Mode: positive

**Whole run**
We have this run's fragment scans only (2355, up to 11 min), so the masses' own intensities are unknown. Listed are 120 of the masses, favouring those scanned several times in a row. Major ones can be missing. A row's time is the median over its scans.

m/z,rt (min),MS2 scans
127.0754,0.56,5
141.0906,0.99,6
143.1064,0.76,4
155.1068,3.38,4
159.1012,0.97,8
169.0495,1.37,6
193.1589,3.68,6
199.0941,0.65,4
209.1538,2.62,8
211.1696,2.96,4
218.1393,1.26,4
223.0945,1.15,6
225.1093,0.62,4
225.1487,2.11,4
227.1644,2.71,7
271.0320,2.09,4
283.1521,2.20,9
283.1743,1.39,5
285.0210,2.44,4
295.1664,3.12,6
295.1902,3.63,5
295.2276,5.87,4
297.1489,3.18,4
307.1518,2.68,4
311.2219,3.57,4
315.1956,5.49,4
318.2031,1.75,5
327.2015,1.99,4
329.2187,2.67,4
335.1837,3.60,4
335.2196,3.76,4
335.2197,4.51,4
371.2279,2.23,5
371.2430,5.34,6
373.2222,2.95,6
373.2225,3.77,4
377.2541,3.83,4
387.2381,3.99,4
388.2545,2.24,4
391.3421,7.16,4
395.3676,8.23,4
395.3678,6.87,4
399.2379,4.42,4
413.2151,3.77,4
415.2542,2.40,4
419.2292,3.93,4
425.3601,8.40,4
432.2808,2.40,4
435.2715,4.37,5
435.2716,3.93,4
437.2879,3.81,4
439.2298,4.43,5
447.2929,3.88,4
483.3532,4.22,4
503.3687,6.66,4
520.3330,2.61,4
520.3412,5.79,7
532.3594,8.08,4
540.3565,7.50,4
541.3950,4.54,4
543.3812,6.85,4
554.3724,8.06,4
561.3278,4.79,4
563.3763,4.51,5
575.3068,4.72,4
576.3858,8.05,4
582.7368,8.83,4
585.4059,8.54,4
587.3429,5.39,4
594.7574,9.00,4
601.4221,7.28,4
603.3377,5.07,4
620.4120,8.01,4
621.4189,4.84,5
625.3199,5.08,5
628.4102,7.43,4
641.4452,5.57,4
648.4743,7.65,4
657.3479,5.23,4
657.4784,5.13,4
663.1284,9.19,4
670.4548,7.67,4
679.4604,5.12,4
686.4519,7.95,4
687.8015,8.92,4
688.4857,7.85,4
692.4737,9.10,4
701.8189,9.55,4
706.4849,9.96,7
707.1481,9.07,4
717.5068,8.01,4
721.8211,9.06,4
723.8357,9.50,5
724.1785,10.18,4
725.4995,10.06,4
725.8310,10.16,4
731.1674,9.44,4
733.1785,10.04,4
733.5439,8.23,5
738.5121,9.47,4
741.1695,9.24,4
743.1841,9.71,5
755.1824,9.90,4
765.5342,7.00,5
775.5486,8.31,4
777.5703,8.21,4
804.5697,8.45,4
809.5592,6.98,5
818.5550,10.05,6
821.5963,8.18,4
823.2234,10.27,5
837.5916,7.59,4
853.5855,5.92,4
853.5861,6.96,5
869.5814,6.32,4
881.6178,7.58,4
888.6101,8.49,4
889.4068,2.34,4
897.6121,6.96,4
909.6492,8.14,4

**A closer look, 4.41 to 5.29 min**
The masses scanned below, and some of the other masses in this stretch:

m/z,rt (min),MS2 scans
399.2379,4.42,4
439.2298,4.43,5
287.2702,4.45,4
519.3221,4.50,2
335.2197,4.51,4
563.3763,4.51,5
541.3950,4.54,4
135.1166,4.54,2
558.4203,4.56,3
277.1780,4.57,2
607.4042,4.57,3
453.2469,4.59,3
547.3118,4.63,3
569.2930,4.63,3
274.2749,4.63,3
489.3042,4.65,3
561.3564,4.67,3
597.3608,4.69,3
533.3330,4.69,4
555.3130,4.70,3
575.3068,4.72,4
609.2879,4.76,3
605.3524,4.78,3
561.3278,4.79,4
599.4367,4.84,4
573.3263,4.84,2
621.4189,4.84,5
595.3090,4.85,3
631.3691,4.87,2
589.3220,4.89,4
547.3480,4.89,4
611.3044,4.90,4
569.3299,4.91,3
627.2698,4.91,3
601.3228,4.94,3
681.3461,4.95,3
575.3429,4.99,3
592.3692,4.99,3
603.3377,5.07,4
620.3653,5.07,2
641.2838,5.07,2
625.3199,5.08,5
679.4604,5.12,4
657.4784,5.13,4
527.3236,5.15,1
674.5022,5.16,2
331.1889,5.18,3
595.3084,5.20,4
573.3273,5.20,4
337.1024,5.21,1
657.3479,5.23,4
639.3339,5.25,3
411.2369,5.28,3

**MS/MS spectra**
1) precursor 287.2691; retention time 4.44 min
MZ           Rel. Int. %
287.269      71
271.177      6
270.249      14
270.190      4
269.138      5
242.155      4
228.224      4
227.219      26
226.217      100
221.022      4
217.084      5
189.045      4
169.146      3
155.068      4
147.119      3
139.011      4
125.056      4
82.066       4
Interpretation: Ion formula C16H35N2O2+; adduct and structure open. Confidence 0.96.
Chance of each structure for C16H34N2O2 [M+H]+:
- N-[2-(2-hydroxyethylamino)ethyl]dodecanamide, CCCCCCCCCCCC(=O)NCCNCCO: 14%
- N-[2-(2-aminoethoxy)ethyl]dodecanamide, CCCCCCCCCCCC(=O)NCCOCCN: 10%
- other: 76%
Annotated peaks:
- 287.269: C16H35N2O2+ precursor
- 226.217: C14H28NO+ (C2H7NO lost)

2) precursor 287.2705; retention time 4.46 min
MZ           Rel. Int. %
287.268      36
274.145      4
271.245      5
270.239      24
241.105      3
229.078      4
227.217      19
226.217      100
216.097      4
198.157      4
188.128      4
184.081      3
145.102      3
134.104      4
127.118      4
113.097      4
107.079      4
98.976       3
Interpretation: Ion formula C16H35N2O2+; adduct and structure open. A better scan would help confirm this. Confidence 0.93.
Chance of each structure for C16H34N2O2 [M+H]+:
- N-[2-[ethyl(hydroxy)amino]ethyl]dodecanamide, CCCCCCCCCCCC(=O)NCCN(O)CC: 9%
- N-[2-(2-hydroxyethylamino)ethyl]dodecanamide, CCCCCCCCCCCC(=O)NCCNCCO: 6%
- 2-(dodecanoylamino)-N,N-dimethylethanamine oxide, CCCCCCCCCCCC(=O)NCC[N+](C)(C)[O-]: 5%
- N-[2-(2-aminoethoxy)ethyl]dodecanamide, CCCCCCCCCCCC(=O)NCCOCCN: 5%
- N-[2-(1-hydroxyethylamino)ethyl]dodecanamide, CCCCCCCCCCCC(=O)NCCNC(C)O: 3%
- other: 72%
Annotated peaks:
- 287.268: C16H35N2O2+ precursor
- 226.217: C14H28NO+ (C2H7NO lost)

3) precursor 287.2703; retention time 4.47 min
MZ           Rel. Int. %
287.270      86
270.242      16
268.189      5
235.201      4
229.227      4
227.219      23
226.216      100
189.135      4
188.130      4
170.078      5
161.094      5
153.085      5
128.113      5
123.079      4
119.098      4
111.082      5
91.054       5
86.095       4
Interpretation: Ion C16H35N2O2+, likely [M+H]+ of C16H34N2O2; structure open. A better scan would help confirm this. Confidence 0.70.
Chance of each structure for C16H34N2O2 [M+H]+:
- N-[2-(2-hydroxyethylamino)ethyl]dodecanamide, CCCCCCCCCCCC(=O)NCCNCCO: 17%
- N-[2-(2-aminoethoxy)ethyl]dodecanamide, CCCCCCCCCCCC(=O)NCCOCCN: 7%
- 2-(dodecanoylamino)-N,N-dimethylethanamine oxide, CCCCCCCCCCCC(=O)NCC[N+](C)(C)[O-]: 3%
- other: 73%
Annotated peaks:
- 287.270: C16H35N2O2+ precursor
- 270.242: C16H32NO2+ (NH3 lost)
- 229.227: C13H29N2O+ (C3H6O lost)
- 226.216: C14H28NO+ (C2H7NO lost)
- 91.054: C7H7+

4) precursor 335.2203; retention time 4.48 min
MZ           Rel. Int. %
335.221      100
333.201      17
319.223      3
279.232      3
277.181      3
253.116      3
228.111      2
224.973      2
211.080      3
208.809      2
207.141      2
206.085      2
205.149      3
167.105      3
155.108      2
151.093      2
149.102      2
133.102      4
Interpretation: Ion formula C20H31O4+; adduct and structure open. A better scan would help confirm this.

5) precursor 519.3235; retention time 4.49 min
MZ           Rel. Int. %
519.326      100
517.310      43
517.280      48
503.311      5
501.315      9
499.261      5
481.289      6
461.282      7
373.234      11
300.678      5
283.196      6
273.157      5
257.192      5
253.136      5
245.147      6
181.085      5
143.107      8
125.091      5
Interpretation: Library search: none. No confident formula. Mass differences fit H2O to 501.315. Small ions: 143.107 C8H15O2+.

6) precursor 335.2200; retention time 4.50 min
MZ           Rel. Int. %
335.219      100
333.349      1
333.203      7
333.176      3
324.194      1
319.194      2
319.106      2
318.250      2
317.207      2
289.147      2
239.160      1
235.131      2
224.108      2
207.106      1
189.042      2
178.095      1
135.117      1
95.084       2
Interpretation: Ion formula probably C18H32NaO4+.

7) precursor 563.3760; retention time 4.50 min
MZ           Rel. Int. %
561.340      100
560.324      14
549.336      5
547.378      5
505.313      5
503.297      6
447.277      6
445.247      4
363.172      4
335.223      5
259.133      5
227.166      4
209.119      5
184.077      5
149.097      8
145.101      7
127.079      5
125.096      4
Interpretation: Ion formula C27H56NaO10+; adduct and structure open. Another ion of the same compound would help confirm this.

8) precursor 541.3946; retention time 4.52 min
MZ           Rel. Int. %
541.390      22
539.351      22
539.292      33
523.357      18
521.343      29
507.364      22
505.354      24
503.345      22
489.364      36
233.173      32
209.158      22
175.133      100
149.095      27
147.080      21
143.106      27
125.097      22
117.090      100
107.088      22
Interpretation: Ion formula probably C27H57O10+.

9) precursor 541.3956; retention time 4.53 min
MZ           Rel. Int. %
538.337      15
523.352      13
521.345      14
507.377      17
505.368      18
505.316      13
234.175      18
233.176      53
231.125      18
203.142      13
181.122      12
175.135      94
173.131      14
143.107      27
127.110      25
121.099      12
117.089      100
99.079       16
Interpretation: Ion formula probably C27H57O10+.

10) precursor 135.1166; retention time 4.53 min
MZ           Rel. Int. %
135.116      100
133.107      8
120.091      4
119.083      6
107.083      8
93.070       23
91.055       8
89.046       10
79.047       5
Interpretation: Ion formula C10H15+; adduct and structure open.

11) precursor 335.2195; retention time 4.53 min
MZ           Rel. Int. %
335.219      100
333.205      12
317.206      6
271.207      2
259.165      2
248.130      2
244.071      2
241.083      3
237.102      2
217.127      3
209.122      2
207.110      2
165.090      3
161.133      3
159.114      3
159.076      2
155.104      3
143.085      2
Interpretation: Ion formula probably C18H32NaO4+.

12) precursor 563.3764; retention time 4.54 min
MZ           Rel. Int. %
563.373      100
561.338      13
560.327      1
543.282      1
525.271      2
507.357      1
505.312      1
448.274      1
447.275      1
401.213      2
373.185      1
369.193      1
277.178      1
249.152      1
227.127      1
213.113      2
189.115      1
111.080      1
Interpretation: Ion formula C27H56NaO10+; adduct and structure open. Another ion of the same compound would help confirm this.

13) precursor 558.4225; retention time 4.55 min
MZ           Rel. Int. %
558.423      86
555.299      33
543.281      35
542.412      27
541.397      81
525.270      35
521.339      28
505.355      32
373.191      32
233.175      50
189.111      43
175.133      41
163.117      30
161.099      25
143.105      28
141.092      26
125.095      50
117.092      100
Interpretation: Ion formula probably C27H60NO10+. A better scan would help confirm this.

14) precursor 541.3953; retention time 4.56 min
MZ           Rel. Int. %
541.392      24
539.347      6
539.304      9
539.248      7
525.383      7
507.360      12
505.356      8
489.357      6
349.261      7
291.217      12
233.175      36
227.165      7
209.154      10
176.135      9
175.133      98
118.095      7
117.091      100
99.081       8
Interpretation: Likely PPG (9), CC(O)COC(C)COC(C)COC(C)COC(C)COC(C)COC(C)COC(C)COC(C)CO (C27H56O10, [M+H]+). Confidence 0.78. Class: Organooxygen compounds.
Chance of each structure for C27H56O10 [M+H]+:
- PPG (9), CC(O)COC(C)COC(C)COC(C)COC(C)COC(C)COC(C)COC(C)COC(C)CO: 78%
- other: 22%
Annotated peaks:
- 541.392: C27H57O10+ precursor
- 291.217: C15H31O5+
- 233.175: C12H25O4+
- 227.165: C13H23O3+
- 209.154: C13H21O2+
- 175.133: C9H19O3+
- 117.091: C6H13O2+
- 99.081: C6H11O+

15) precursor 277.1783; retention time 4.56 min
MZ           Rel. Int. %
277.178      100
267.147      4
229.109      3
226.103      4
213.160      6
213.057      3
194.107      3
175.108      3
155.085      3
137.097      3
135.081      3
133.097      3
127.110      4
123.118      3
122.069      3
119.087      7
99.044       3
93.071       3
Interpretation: Ion formula probably C15H26NaO3+. A better scan would help confirm this.

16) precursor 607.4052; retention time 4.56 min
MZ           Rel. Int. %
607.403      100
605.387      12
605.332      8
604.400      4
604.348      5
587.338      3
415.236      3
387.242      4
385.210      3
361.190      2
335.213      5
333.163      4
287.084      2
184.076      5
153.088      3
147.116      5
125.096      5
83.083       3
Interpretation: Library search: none. No confident formula. Small ions: 147.116 C11H15+, 125.096 C8H13O+.

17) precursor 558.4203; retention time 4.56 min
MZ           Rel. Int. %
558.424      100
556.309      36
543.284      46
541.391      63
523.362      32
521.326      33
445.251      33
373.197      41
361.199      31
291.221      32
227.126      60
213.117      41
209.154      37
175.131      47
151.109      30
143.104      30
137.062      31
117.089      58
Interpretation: Elutes with scan 14, and together they fit one molecule, C27H56O10, as [M+H]+ there and [M+NH4]+ here. That would make the ion C27H60NO10+.

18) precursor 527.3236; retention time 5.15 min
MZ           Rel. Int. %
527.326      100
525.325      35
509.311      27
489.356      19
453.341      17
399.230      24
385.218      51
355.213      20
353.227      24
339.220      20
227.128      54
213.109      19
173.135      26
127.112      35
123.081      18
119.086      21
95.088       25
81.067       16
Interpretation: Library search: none. No confident formula. Small ions: 127.112 C8H15O+, 123.081 C8H11O+, 119.086 C9H11+.

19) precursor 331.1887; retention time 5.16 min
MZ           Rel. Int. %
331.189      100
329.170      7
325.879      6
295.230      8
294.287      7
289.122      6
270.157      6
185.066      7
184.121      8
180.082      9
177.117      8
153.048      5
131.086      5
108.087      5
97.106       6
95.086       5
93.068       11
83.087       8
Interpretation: Ion formula probably C20H27O4+. A better scan would help confirm this.

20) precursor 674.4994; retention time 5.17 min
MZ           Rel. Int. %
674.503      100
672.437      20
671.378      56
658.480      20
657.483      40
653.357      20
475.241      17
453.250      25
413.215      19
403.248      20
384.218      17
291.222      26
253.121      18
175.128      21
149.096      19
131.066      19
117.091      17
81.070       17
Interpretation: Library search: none. No confident formula. Small ions: 117.091 C6H13O2+, 81.070 C6H9+.

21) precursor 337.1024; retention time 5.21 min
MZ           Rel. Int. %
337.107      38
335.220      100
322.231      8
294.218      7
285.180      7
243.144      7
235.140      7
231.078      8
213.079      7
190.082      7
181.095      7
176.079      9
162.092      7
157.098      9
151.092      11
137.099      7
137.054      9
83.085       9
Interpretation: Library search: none. No confident formula. Small ions: 83.085 C6H11+.

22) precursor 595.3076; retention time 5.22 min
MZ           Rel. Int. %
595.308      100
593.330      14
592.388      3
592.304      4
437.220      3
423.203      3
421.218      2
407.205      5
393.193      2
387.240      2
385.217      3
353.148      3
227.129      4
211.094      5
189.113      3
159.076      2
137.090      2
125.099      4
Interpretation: Ion formula probably C30H44N4NaO7+. Another ion of the same compound would help confirm this. Confidence 0.54.
Annotated peaks:
- 595.308: C30H44N4NaO7+ precursor
- 423.203: C23H27N4O4+
- 421.218: C19H32N3NaO6+•
- 393.193: C22H25N4O3+
- 385.217: C27H29O2+
- 227.129: C13H15N4+
- 211.094: C9H16NaO4+
- 189.113: C10H13N4+
- 159.076: C6H11N2O3+

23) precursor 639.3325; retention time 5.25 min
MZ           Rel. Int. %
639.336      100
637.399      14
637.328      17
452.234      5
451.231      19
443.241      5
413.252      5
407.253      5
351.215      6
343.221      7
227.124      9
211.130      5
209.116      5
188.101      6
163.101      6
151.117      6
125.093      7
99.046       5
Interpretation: Ion formula probably C31H52NaO12+. A better scan would help confirm this.

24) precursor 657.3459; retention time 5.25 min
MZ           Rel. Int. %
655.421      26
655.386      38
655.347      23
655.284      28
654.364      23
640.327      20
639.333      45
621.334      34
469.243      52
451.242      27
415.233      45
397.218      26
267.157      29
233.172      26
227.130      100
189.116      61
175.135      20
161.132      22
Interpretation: Ion formula probably C31H54NaO13+. Another ion of the same compound would help confirm this.

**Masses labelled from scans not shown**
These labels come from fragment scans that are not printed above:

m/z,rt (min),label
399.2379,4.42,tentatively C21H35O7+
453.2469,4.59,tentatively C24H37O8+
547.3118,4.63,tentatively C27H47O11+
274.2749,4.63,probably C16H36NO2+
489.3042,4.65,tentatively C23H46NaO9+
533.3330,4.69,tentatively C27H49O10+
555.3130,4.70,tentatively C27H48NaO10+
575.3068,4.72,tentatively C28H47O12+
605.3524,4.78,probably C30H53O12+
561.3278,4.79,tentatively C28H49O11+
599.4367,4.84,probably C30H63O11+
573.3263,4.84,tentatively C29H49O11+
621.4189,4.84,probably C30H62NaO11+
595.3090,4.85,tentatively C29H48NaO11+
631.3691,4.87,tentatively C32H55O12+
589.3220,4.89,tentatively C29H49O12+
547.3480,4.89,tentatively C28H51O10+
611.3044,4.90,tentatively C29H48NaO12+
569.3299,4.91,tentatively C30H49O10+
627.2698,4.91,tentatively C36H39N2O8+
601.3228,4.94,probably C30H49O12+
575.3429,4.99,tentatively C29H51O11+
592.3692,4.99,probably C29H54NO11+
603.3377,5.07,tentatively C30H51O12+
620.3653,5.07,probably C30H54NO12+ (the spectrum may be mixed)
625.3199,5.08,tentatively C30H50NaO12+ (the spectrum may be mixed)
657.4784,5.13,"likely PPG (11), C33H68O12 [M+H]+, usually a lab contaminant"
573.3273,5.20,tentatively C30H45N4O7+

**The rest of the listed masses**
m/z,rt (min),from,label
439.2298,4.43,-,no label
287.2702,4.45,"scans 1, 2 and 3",probably C16H34N2O2 [M+H]+
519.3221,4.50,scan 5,no label
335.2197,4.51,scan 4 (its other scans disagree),probably C20H31O4+
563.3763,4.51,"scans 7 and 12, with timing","probably [M+Na]+ of the molecule that gives 541.3950 (likely PPG (9)), usually a lab contaminant"
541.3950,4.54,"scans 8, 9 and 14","likely PPG (9), C27H56O10 [M+H]+, usually a lab contaminant"
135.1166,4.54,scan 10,probably C10H15+
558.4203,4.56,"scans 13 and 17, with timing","probably [M+NH4]+ of the molecule that gives 541.3950 (likely PPG (9)), usually a lab contaminant"
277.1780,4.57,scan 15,tentatively C15H26NaO3+
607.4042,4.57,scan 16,no label
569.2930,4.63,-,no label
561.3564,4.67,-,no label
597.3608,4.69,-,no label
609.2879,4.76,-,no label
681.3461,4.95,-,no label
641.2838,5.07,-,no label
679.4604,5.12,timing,"probably [M+Na]+ of the molecule that gives 657.4784 (likely PPG (11)), usually a lab contaminant"
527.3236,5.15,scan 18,no label
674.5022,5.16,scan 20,no label
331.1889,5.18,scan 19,tentatively C20H27O4+
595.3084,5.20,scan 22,tentatively C30H44N4NaO7+
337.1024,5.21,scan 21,no label
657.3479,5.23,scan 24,tentatively C31H54NaO13+
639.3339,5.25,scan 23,tentatively C31H52NaO12+
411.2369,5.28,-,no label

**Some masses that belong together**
- At 4.54 min, 3 masses probably come from one molecule, likely PPG (9) (C27H56O10), usually a lab contaminant: 541.3950 [M+H]+, 563.3763 [M+Na]+ and 558.4203 [M+NH4]+.
- At 5.13 min, 2 masses probably come from one molecule, likely PPG (11) (C33H68O12), usually a lab contaminant: 657.4784 [M+H]+ and 679.4604 [M+Na]+.